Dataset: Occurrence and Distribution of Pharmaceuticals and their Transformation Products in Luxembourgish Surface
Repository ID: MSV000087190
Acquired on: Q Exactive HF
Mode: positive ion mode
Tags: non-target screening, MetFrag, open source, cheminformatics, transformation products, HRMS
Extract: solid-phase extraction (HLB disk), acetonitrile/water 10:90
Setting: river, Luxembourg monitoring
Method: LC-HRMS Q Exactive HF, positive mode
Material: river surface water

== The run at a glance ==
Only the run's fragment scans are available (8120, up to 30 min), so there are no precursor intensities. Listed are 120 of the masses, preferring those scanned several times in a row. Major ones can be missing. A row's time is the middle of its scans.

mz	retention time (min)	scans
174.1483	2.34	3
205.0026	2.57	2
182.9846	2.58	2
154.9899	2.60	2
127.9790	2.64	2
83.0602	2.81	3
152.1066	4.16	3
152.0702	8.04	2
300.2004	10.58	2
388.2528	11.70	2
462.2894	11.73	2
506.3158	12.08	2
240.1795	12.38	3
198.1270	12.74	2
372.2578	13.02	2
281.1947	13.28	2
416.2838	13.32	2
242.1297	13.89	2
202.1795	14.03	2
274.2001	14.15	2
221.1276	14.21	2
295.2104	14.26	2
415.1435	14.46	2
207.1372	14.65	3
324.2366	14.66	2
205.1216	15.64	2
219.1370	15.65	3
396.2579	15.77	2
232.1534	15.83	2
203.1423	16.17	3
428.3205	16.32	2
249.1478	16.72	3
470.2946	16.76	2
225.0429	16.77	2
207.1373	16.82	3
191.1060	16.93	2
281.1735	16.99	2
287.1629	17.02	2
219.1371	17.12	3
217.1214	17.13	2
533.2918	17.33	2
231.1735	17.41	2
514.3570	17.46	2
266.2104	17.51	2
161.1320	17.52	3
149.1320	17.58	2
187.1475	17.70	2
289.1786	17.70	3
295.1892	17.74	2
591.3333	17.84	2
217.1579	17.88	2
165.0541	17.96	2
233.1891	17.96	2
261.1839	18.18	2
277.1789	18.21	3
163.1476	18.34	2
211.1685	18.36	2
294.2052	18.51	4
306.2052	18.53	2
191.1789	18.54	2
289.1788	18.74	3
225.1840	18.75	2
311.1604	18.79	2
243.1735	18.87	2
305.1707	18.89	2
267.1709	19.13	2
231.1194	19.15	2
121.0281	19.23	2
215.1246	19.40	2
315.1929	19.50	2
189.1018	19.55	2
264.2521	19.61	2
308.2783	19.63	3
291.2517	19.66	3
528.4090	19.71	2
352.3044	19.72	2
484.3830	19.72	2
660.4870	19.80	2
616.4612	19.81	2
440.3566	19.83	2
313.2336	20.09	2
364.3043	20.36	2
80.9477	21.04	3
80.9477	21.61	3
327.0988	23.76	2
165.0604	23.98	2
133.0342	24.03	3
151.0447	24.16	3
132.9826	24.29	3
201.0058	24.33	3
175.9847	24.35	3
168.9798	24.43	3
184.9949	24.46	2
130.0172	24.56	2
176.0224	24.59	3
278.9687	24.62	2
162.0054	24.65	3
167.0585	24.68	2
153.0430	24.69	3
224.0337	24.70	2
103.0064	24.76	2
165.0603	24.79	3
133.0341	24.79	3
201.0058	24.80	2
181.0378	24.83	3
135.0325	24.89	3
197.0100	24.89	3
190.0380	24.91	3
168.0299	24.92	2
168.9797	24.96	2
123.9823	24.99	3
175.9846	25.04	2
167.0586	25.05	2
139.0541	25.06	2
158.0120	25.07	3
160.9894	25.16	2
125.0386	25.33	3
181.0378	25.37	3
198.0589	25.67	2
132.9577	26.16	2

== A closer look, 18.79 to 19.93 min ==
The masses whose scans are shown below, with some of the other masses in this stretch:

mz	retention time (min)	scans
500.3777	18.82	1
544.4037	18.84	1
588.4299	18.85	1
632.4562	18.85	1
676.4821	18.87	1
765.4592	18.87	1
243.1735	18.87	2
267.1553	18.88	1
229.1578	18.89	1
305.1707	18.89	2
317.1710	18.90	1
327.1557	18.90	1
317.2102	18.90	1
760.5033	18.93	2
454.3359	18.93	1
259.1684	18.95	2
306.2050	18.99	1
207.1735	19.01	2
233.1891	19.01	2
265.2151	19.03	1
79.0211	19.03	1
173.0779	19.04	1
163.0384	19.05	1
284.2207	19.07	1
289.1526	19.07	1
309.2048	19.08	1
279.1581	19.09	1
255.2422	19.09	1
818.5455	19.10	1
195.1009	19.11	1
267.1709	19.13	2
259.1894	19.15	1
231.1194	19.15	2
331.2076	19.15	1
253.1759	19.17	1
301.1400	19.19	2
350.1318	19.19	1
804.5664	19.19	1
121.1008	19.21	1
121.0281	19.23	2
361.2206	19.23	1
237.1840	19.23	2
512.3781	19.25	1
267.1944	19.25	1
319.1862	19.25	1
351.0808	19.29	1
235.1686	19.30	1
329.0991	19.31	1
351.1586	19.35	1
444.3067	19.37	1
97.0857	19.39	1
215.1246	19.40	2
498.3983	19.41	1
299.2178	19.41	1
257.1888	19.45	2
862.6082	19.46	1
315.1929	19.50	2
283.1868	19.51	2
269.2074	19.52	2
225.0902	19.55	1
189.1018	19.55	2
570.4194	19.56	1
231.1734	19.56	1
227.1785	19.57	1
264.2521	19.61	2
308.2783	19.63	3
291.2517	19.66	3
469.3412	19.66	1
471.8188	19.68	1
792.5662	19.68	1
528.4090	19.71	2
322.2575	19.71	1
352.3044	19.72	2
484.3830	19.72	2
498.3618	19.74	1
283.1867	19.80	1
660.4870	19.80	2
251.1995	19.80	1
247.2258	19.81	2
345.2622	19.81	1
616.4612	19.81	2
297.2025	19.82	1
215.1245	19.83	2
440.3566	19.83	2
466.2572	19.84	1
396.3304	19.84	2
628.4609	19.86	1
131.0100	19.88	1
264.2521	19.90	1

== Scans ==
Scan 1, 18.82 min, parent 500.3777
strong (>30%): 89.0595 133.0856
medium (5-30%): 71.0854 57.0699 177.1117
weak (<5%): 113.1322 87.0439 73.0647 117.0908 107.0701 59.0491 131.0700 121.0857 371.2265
[M+NH4]+ of C24H50O9; best candidate, uncertain: CCCCCCCCOCCOCCOCCOCCOCCOCCOCCOCCO.
Structure candidates for C24H50O9 [M+NH4]+, most likely first: CCCCCCCCOCCOCCOCCOCCOCCOCCOCCOCCO: 0.65; other: 0.35
Peaks: 177.1117: C8H17O4+; 133.0856: C6H13O3+; 113.1322: C8H17+; 89.0595: C4H9O2+; 87.0439: C4H7O2+; 71.0854: C5H11+; 57.0699: C4H9+

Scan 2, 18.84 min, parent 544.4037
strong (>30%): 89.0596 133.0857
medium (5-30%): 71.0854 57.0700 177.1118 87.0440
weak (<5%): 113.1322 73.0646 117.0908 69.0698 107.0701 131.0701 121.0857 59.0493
[M+NH4]+ of C26H54O10; best candidate, uncertain: CCCCCCCCOCCOCCOCCOCCOCCOCCOCCOCCOCCO.
Structure candidates for C26H54O10 [M+NH4]+, most likely first: CCCCCCCCOCCOCCOCCOCCOCCOCCOCCOCCOCCO: 0.57; CCCCC(CC)COCCOCCOCCOCCOCCOCCOCCOCCOCCO: 0.07; other: 0.36
Peaks: 177.1118: C8H17O4+; 133.0857: C6H13O3+; 113.1322: C8H17+; 89.0596: C4H9O2+; 87.0440: C4H7O2+; 71.0854: C5H11+; 57.0700: C4H9+

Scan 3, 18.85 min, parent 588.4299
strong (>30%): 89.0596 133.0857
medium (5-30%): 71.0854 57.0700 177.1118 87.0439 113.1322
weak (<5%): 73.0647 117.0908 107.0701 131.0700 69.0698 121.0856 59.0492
[M+NH4]+ of C28H58O11; best candidate, uncertain: CCCCCCCCOCCOCCOCCOCCOCCOCCOCCOCCOCCOCCO.
Structure candidates for C28H58O11 [M+NH4]+, most likely first: CCCCCCCCOCCOCCOCCOCCOCCOCCOCCOCCOCCOCCO: 0.50; CCCCC(CC)COCCOCCOCCOCCOCCOCCOCCOCCOCCOCCO: 0.06; other: 0.44
Peaks: 177.1118: C8H17O4+; 133.0857: C6H13O3+; 117.0908: C6H13O2+; 113.1322: C8H17+; 89.0596: C4H9O2+; 87.0439: C4H7O2+; 73.0647: C4H9O+; 71.0854: C5H11+; 57.0700: C4H9+

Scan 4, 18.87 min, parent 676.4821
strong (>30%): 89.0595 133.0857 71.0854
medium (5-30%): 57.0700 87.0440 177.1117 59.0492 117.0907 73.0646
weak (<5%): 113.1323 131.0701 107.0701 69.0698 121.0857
[M+NH4]+ of C32H66O13; best candidate, uncertain: CCCCCCCCOCCOCCOCCOCCOCCOCCOCCOCCOCCOCCOCCOCCO.
Structure candidates for C32H66O13 [M+NH4]+, most likely first: CCCCCCCCOCCOCCOCCOCCOCCOCCOCCOCCOCCOCCOCCOCCO: 0.64; other: 0.36
Peaks: 177.1117: C8H17O4+; 133.0857: C6H13O3+; 117.0907: C6H13O2+; 113.1323: C8H17+; 89.0595: C4H9O2+; 87.0440: C4H7O2+; 73.0646: C4H9O+; 71.0854: C5H11+; 59.0492: C3H7O+; 57.0700: C4H9+

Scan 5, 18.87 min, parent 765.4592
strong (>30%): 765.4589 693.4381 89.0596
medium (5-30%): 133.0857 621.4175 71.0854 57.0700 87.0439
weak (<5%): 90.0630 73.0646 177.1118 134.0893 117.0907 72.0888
Small ions: 89.0596 C4H9O2+, 87.0439 C4H7O2+, 71.0854 C5H11+, 57.0700 C4H9+. Often a marker: 89.0596 (polyethylene glycol unit); isomers are possible.

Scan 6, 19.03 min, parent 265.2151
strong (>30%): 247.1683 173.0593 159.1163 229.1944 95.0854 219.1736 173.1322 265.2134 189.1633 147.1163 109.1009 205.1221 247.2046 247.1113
C17H29O2+; most likely C17H28O2 as [M+H]+. No structure assigned.
Peaks: 265.2134: precursor; 247.2046: C17H27O+ (H2O lost); 229.1944: C17H25+ (2 H2O lost); 219.1736: C15H23O+ (C2H6O lost); 189.1633: C14H21+ (C3H8O2 lost); 147.1163: C11H15+ (C6H14O2 lost); 109.1009: C8H13+ (C9H16O2 lost); 95.0854: C7H11+ (C10H18O2 lost)

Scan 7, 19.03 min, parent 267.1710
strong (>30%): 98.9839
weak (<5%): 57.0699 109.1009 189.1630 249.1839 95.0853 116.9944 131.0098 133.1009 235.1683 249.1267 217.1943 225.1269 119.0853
Tentative formulas, best first: C12H28O4P+ 0.60; C14H28KO2+ 0.16. The first would be C12H27O4P as [M+H]+. Assuming C12H28O4P+: peaks explained: 109.1009 C8H13+, 98.9839 H4O4P+, 57.0699 C4H9+.

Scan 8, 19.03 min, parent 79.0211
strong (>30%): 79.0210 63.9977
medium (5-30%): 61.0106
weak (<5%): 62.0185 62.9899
Dimethyl sulfoxide, C[S+](C)[O-]; C2H6OS, [M+H]+. No standard was run.
Structure candidates for C2H6OS [M+H]+, most likely first: Dimethyl sulfoxide, C[S+](C)[O-]: 0.90; other: 0.10
Peaks: 79.0210: precursor; 61.0106: C2H5S+ (H2O lost)

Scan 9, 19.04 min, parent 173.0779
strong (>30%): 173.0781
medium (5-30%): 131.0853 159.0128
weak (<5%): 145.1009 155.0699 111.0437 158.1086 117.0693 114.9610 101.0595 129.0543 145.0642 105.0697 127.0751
Ion formula probably C6H14NaO4+. Another ion of the same compound would help confirm this.

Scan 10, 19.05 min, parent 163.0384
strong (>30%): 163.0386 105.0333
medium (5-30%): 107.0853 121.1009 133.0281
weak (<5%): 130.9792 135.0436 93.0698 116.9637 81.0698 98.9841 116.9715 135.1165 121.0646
Ion formula probably C9H7O3+.
Peaks: 163.0386: precursor; 135.0436: C8H7O2+ (CO lost); 133.0281: C8H5O2+ (CH2O lost); 105.0333: C7H5O+ (C2H2O2 lost)

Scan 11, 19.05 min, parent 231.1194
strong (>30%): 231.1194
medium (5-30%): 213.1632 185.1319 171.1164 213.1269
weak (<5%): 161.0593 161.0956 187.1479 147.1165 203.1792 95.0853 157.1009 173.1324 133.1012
Small ions: 173.1324 C13H17+, 171.1164 C13H15+, 157.1009 C12H13+, 147.1165 C11H15+, 133.1012 C10H13+, 95.0853 C7H11+.

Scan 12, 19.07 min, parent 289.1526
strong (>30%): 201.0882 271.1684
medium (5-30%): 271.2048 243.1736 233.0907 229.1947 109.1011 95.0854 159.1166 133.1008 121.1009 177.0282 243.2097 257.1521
Precursor loses C4H8 to 233.0907. Small ions: 159.1166 C12H15+, 133.1008 C10H13+, 121.1009 C9H13+, 109.1011 C8H13+, 95.0854 C7H11+.

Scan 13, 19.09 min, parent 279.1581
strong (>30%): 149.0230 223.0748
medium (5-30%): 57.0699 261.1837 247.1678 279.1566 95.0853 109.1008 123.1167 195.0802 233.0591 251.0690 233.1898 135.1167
C16H23O4+; most likely C16H22O4 as [M+H]+. No structure assigned.
Peaks: 279.1566: precursor; 195.0802: C14H11O+; 149.0230: C8H5O3+ (C8H18O lost); 135.1167: C10H15+ (C6H8O4 lost); 123.1167: C9H15+ (C7H8O4 lost); 109.1008: C8H13+ (C8H10O4 lost); 95.0853: C7H11+ (C9H12O4 lost); 57.0699: C4H9+

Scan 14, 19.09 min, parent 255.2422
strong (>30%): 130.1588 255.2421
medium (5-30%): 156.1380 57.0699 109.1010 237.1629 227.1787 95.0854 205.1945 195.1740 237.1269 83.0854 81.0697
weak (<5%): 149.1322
C15H31N2O+; most likely C15H30N2O as [M+H]+. No structure assigned.
Peaks: 255.2421: precursor; 195.1740: C13H23O+ (C2H8N2 lost); 156.1380: C9H18NO+ (C6H13N lost); 130.1588: C8H20N+ (C7H11NO lost); 109.1010: C8H13+ (C7H18N2O lost); 95.0854: C7H11+ (C8H20N2O lost); 83.0854: C6H11+ (C9H20N2O lost); 81.0697: C6H9+ (C9H22N2O lost); 57.0699: C4H9+ (C11H22N2O lost)

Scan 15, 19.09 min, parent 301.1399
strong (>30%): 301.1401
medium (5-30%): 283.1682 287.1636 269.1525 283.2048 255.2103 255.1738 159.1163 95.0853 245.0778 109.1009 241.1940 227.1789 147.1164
C16H22NaO4+; most likely C16H22O4 as [M+Na]+. No structure assigned. A better scan would help confirm this.
Structure candidates for C16H22O4 [M+Na]+, most likely first: Dibutyl phthalate, CCCCOC(=O)c1ccccc1C(=O)OCCCC: 0.31; Di-tert-butyl phthalate, CC(C)(C)OC(=O)c1ccccc1C(=O)OC(C)(C)C: 0.06; Diisobutyl phthalate, CC(C)COC(=O)c1ccccc1C(=O)OCC(C)C: 0.06; other: 0.57
Peaks: 301.1401: precursor; 245.0778: C12H14NaO4+ (C4H8 lost); 159.1163: C12H15+ (C4H7NaO4 lost); 147.1164: C11H15+ (C5H7NaO4 lost); 109.1009: C8H13+ (C8H9NaO4 lost); 95.0853: C7H11+

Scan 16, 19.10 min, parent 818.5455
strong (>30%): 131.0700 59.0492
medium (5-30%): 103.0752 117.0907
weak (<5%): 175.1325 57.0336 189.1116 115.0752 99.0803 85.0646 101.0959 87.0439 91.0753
Ion formula probably C39H80NO16+.
Peaks: 131.0700: C6H11O3+; 117.0907: C6H13O2+; 103.0752: C5H11O2+; 59.0492: C3H7O+

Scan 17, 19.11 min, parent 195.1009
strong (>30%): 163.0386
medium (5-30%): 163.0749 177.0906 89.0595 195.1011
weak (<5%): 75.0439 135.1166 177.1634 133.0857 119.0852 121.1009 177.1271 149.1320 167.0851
C11H15O3+; most likely C11H14O3 as [M+H]+. No structure assigned. Some main peaks are unassigned, so the spectrum may be mixed.

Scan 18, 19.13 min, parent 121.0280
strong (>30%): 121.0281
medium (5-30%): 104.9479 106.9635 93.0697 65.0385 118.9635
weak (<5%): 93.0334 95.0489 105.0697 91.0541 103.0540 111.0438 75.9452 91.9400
Ion formula probably C7H5O2+.

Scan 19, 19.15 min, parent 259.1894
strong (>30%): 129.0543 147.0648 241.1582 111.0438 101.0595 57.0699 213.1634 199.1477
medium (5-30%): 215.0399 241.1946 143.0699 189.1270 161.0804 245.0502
C14H27O4+; most likely C14H26O4 as [M+H]+. No structure assigned.
Structure candidates for C14H26O4 [M+H]+, most likely first: Diisobutyl adipate, CC(C)COC(=O)CCCCC(=O)OCC(C)C: 0.27; dibutyladipate, CCCCOC(=O)CCCCC(=O)OCCCC: 0.13; other: 0.60
Peaks: 189.1270: C13H17O+; 161.0804: C7H13O4+ (C7H14 lost); 147.0648: C6H11O4+ (C8H16 lost); 143.0699: C7H11O3+ (C7H16O lost); 129.0543: C6H9O3+ (C8H18O lost); 111.0438: C6H7O2+; 101.0595: C5H9O2+ (C9H18O2 lost); 57.0699: C4H9+

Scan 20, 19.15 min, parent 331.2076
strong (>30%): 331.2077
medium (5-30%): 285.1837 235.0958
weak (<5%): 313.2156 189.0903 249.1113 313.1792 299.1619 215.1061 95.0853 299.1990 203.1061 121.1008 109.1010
Small ions: 121.1008 C9H13+, 109.1010 C8H13+, 95.0853 C7H11+.

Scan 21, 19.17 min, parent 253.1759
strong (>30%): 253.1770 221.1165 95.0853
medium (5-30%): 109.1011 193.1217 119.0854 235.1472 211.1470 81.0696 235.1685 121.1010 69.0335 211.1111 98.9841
Unassigned.

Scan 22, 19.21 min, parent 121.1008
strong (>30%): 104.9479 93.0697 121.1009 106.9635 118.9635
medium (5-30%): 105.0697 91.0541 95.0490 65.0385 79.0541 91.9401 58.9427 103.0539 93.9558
The ion is C9H13+.

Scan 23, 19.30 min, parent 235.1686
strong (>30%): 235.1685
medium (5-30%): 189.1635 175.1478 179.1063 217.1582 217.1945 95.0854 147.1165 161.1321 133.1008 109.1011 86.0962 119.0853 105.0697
Precursor loses H2O to 217.1582, CH2O2 to 189.1635, C4H8 to 179.1063, C2H4O2 to 175.1478. Small ions: 161.1321 C12H17+, 147.1165 C11H15+, 133.1008 C10H13+, 119.0853 C9H11+, 109.1011 C8H13+, 105.0697 C8H9+, 95.0854 C7H11+, 86.0962 C5H12N+. Often a marker: 86.0962 (leucine or isoleucine immonium); isomers are possible.

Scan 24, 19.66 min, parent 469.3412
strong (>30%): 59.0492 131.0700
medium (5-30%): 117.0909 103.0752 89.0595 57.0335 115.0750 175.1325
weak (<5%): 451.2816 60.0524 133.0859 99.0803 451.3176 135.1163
Small ions: 89.0595 C4H9O2+, 59.0492 C3H7O+, 57.0335 C3H5O+. Tentative formulas, best first: C29H45N2O3+ 0.30.

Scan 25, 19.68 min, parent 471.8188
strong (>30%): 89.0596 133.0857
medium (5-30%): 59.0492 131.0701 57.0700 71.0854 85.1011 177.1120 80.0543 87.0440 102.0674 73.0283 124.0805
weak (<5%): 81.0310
Small ions: 89.0596 C4H9O2+, 87.0440 C4H7O2+, 85.1011 C6H13+, 73.0283 C3H5O2+, 71.0854 C5H11+, 59.0492 C3H7O+, 57.0700 C4H9+. Often a marker: 89.0596 (polyethylene glycol unit); isomers are possible.

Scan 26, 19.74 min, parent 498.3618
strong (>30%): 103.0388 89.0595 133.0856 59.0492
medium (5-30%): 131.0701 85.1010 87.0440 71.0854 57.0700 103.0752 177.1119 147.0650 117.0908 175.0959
[M+NH4]+ of C24H48O9; a weak lead is CCCCCCCCCCOCCOCCOCCOCCOCCOCCOCC(=O)O or something close to it.
Peaks: 177.1119: C8H17O4+; 175.0959: C8H15O4+; 147.0650: C6H11O4+; 133.0856: C6H13O3+; 131.0701: C6H11O3+; 117.0908: C6H13O2+; 103.0752: C5H11O2+; 103.0388: C4H7O3+; 89.0595: C4H9O2+; 87.0440: C4H7O2+; 85.1010: C6H13+; 71.0854: C5H11+; 59.0492: C3H7O+; 57.0700: C4H9+

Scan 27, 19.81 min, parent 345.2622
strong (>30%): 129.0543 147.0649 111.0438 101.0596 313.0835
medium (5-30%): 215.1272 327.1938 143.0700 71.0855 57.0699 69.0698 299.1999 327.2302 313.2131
C19H37O5+; most likely C19H36O5 as [M+H]+. No structure assigned.
Peaks: 215.1272: C11H19O4+ (C8H18O lost); 147.0649: C6H11O4+ (C13H26O lost); 143.0700: C7H11O3+; 129.0543: C6H9O3+; 111.0438: C6H7O2+; 101.0596: C5H9O2+; 71.0855: C5H11+; 69.0698: C5H9+; 57.0699: C4H9+

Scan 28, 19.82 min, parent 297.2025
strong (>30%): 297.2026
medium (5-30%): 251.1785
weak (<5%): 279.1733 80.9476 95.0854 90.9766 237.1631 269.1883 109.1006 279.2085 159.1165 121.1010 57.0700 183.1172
Small ions: 95.0854 C7H11+, 57.0700 C4H9+.

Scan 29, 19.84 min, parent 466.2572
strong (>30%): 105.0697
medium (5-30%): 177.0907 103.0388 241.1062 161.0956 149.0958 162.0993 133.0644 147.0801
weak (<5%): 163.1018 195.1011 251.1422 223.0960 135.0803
C28H36NO5+; most likely C28H32O5 as [M+NH4]+. No structure assigned.
Peaks: 241.1062: C12H17O5+; 177.0907: C11H13O2+; 161.0956: C11H13O+; 149.0958: C10H13O+; 147.0801: C10H11O+; 133.0644: C9H9O+; 105.0697: C8H9+; 103.0388: C4H7O3+

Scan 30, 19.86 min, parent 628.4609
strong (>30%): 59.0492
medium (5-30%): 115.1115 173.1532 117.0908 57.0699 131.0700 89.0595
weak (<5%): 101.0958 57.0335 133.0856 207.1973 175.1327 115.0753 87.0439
Small ions: 89.0595 C4H9O2+, 59.0492 C3H7O+, 57.0699 C4H9+. Tentative formulas, best first: C31H66NO11+ 0.28.

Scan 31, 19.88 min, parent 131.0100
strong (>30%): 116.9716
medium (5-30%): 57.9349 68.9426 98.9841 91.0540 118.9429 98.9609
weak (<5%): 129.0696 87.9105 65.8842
Likely inorganic or metal-containing ion.

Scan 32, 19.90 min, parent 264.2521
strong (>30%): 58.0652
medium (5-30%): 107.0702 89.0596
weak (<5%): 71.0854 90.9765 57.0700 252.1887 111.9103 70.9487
Ion formula probably C14H34NO3+. Another ion of the same compound would help confirm this.
Peaks: 107.0702: C4H11O3+ (C10H23N lost); 71.0854: C5H11+

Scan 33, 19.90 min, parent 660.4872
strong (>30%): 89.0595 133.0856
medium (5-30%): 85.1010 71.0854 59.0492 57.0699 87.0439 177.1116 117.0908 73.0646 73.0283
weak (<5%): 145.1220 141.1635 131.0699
[M+NH4]+ of C32H66O12; a weak lead is CCCCCCCCCCOCCOCCOCCOCCOCCOCCOCCOCCOCCOCCOCCO or something close to it.
Peaks: 177.1116: C8H17O4+; 145.1220: C8H17O2+; 141.1635: C10H21+; 133.0856: C6H13O3+; 117.0908: C6H13O2+; 89.0595: C4H9O2+; 87.0439: C4H7O2+; 85.1010: C6H13+; 73.0646: C4H9O+; 73.0283: C3H5O2+; 71.0854: C5H11+; 59.0492: C3H7O+; 57.0699: C4H9+

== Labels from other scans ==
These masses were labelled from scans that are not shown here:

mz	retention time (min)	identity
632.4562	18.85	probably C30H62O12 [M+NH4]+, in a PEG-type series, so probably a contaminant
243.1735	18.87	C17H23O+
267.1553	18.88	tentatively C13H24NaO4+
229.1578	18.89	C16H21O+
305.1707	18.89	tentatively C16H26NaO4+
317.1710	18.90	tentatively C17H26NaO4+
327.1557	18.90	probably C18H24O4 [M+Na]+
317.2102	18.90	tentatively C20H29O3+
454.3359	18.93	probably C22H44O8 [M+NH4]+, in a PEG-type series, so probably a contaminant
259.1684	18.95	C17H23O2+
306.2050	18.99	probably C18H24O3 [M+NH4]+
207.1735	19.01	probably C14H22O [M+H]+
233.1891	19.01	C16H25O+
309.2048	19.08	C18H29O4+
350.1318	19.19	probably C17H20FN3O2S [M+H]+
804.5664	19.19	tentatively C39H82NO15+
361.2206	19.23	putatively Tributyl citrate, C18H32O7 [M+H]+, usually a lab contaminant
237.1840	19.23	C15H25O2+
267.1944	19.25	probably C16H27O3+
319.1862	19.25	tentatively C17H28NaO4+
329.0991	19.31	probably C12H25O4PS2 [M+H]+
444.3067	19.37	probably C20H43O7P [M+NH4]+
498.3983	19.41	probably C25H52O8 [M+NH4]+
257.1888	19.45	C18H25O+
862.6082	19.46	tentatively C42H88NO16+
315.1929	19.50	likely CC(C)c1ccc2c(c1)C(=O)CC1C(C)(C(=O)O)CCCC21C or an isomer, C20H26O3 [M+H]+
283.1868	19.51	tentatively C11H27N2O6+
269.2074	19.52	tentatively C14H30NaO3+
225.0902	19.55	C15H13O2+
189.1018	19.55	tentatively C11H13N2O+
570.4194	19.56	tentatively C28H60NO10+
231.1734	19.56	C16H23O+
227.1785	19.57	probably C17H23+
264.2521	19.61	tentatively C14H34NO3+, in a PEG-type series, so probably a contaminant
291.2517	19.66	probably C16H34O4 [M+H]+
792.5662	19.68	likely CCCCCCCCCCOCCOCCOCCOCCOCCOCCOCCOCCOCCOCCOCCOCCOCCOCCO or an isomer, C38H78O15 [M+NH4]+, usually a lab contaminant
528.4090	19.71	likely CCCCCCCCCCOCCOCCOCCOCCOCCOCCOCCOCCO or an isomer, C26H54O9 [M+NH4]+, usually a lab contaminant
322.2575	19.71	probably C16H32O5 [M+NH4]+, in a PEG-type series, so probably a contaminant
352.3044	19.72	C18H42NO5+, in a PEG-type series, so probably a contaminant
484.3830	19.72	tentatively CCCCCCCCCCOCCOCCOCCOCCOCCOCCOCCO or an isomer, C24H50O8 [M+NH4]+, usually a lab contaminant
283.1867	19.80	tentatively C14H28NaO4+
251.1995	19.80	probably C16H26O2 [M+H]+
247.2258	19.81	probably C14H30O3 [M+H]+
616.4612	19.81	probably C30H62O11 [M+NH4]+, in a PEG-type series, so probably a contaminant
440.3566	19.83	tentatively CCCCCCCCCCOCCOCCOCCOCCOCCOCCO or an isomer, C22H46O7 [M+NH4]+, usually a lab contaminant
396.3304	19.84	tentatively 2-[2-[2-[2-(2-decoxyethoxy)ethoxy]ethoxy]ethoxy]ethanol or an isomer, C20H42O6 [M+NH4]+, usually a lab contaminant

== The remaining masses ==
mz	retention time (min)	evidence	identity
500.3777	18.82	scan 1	tentatively CCCCCCCCOCCOCCOCCOCCOCCOCCOCCOCCO, C24H50O9 [M+NH4]+, usually a lab contaminant
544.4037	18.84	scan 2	tentatively CCCCCCCCOCCOCCOCCOCCOCCOCCOCCOCCOCCO, C26H54O10 [M+NH4]+, usually a lab contaminant
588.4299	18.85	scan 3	tentatively CCCCCCCCOCCOCCOCCOCCOCCOCCOCCOCCOCCOCCO, C28H58O11 [M+NH4]+, usually a lab contaminant
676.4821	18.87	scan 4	tentatively CCCCCCCCOCCOCCOCCOCCOCCOCCOCCOCCOCCOCCOCCOCCO, C32H66O13 [M+NH4]+, usually a lab contaminant
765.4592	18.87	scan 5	unknown
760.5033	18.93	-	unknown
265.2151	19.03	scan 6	probably C17H28O2 [M+H]+
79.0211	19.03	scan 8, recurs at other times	Dimethyl sulfoxide, C2H6OS [M+H]+, usually a lab contaminant (perhaps background, or a peak's tail)
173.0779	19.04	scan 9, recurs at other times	tentatively C6H14NaO4+ (perhaps background, or a peak's tail)
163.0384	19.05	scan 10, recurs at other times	tentatively C9H7O3+ (perhaps background, or a peak's tail)
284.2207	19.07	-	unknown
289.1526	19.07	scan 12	unknown
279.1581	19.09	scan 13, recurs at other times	probably C16H22O4 [M+H]+ (perhaps background, or a peak's tail)
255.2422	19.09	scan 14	probably C15H30N2O [M+H]+
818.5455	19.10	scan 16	tentatively C39H80NO16+
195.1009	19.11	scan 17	probably C11H14O3 [M+H]+ (the spectrum may be mixed)
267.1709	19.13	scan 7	unknown
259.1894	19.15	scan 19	probably C14H26O4 [M+H]+
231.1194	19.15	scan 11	unknown
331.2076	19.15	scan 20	unknown
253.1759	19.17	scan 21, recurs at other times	unknown (perhaps background, or a peak's tail)
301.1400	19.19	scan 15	probably C16H22O4 [M+Na]+
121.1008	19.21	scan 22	probably C9H13+
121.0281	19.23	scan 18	tentatively C7H5O2+
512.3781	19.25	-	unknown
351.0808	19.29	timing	probably [M+Na]+ of the molecule that gives 329.0991 (C12H25O4PS2)
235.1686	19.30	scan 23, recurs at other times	unknown (perhaps background, or a peak's tail)
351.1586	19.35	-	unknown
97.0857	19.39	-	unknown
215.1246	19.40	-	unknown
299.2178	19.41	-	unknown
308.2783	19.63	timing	probably [M+NH4]+ of the molecule that gives 291.2517 (C16H34O4)
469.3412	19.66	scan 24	unknown
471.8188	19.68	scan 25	unknown
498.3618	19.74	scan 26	tentatively CCCCCCCCCCOCCOCCOCCOCCOCCOCCOCC(=O)O or an isomer, C24H48O9 [M+NH4]+, usually a lab contaminant
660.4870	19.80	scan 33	tentatively CCCCCCCCCCOCCOCCOCCOCCOCCOCCOCCOCCOCCOCCOCCO or an isomer, C32H66O12 [M+NH4]+, usually a lab contaminant
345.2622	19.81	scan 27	probably C19H36O5 [M+H]+
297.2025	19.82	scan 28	unknown
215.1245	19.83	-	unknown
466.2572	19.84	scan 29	probably C28H32O5 [M+NH4]+
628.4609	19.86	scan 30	unknown
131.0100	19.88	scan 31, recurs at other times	probably an inorganic or metal-containing ion (perhaps background, or a peak's tail)
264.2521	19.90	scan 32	tentatively C14H34NO3+, in a PEG-type series, so probably a contaminant

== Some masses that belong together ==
- At 19.31 min, 2 masses probably come from one molecule, C12H25O4PS2: 329.0991 [M+H]+ and 351.0808 [M+Na]+.
- At 19.66 min, 2 masses probably come from one molecule, C16H34O4: 291.2517 [M+H]+ and 308.2783 [M+NH4]+.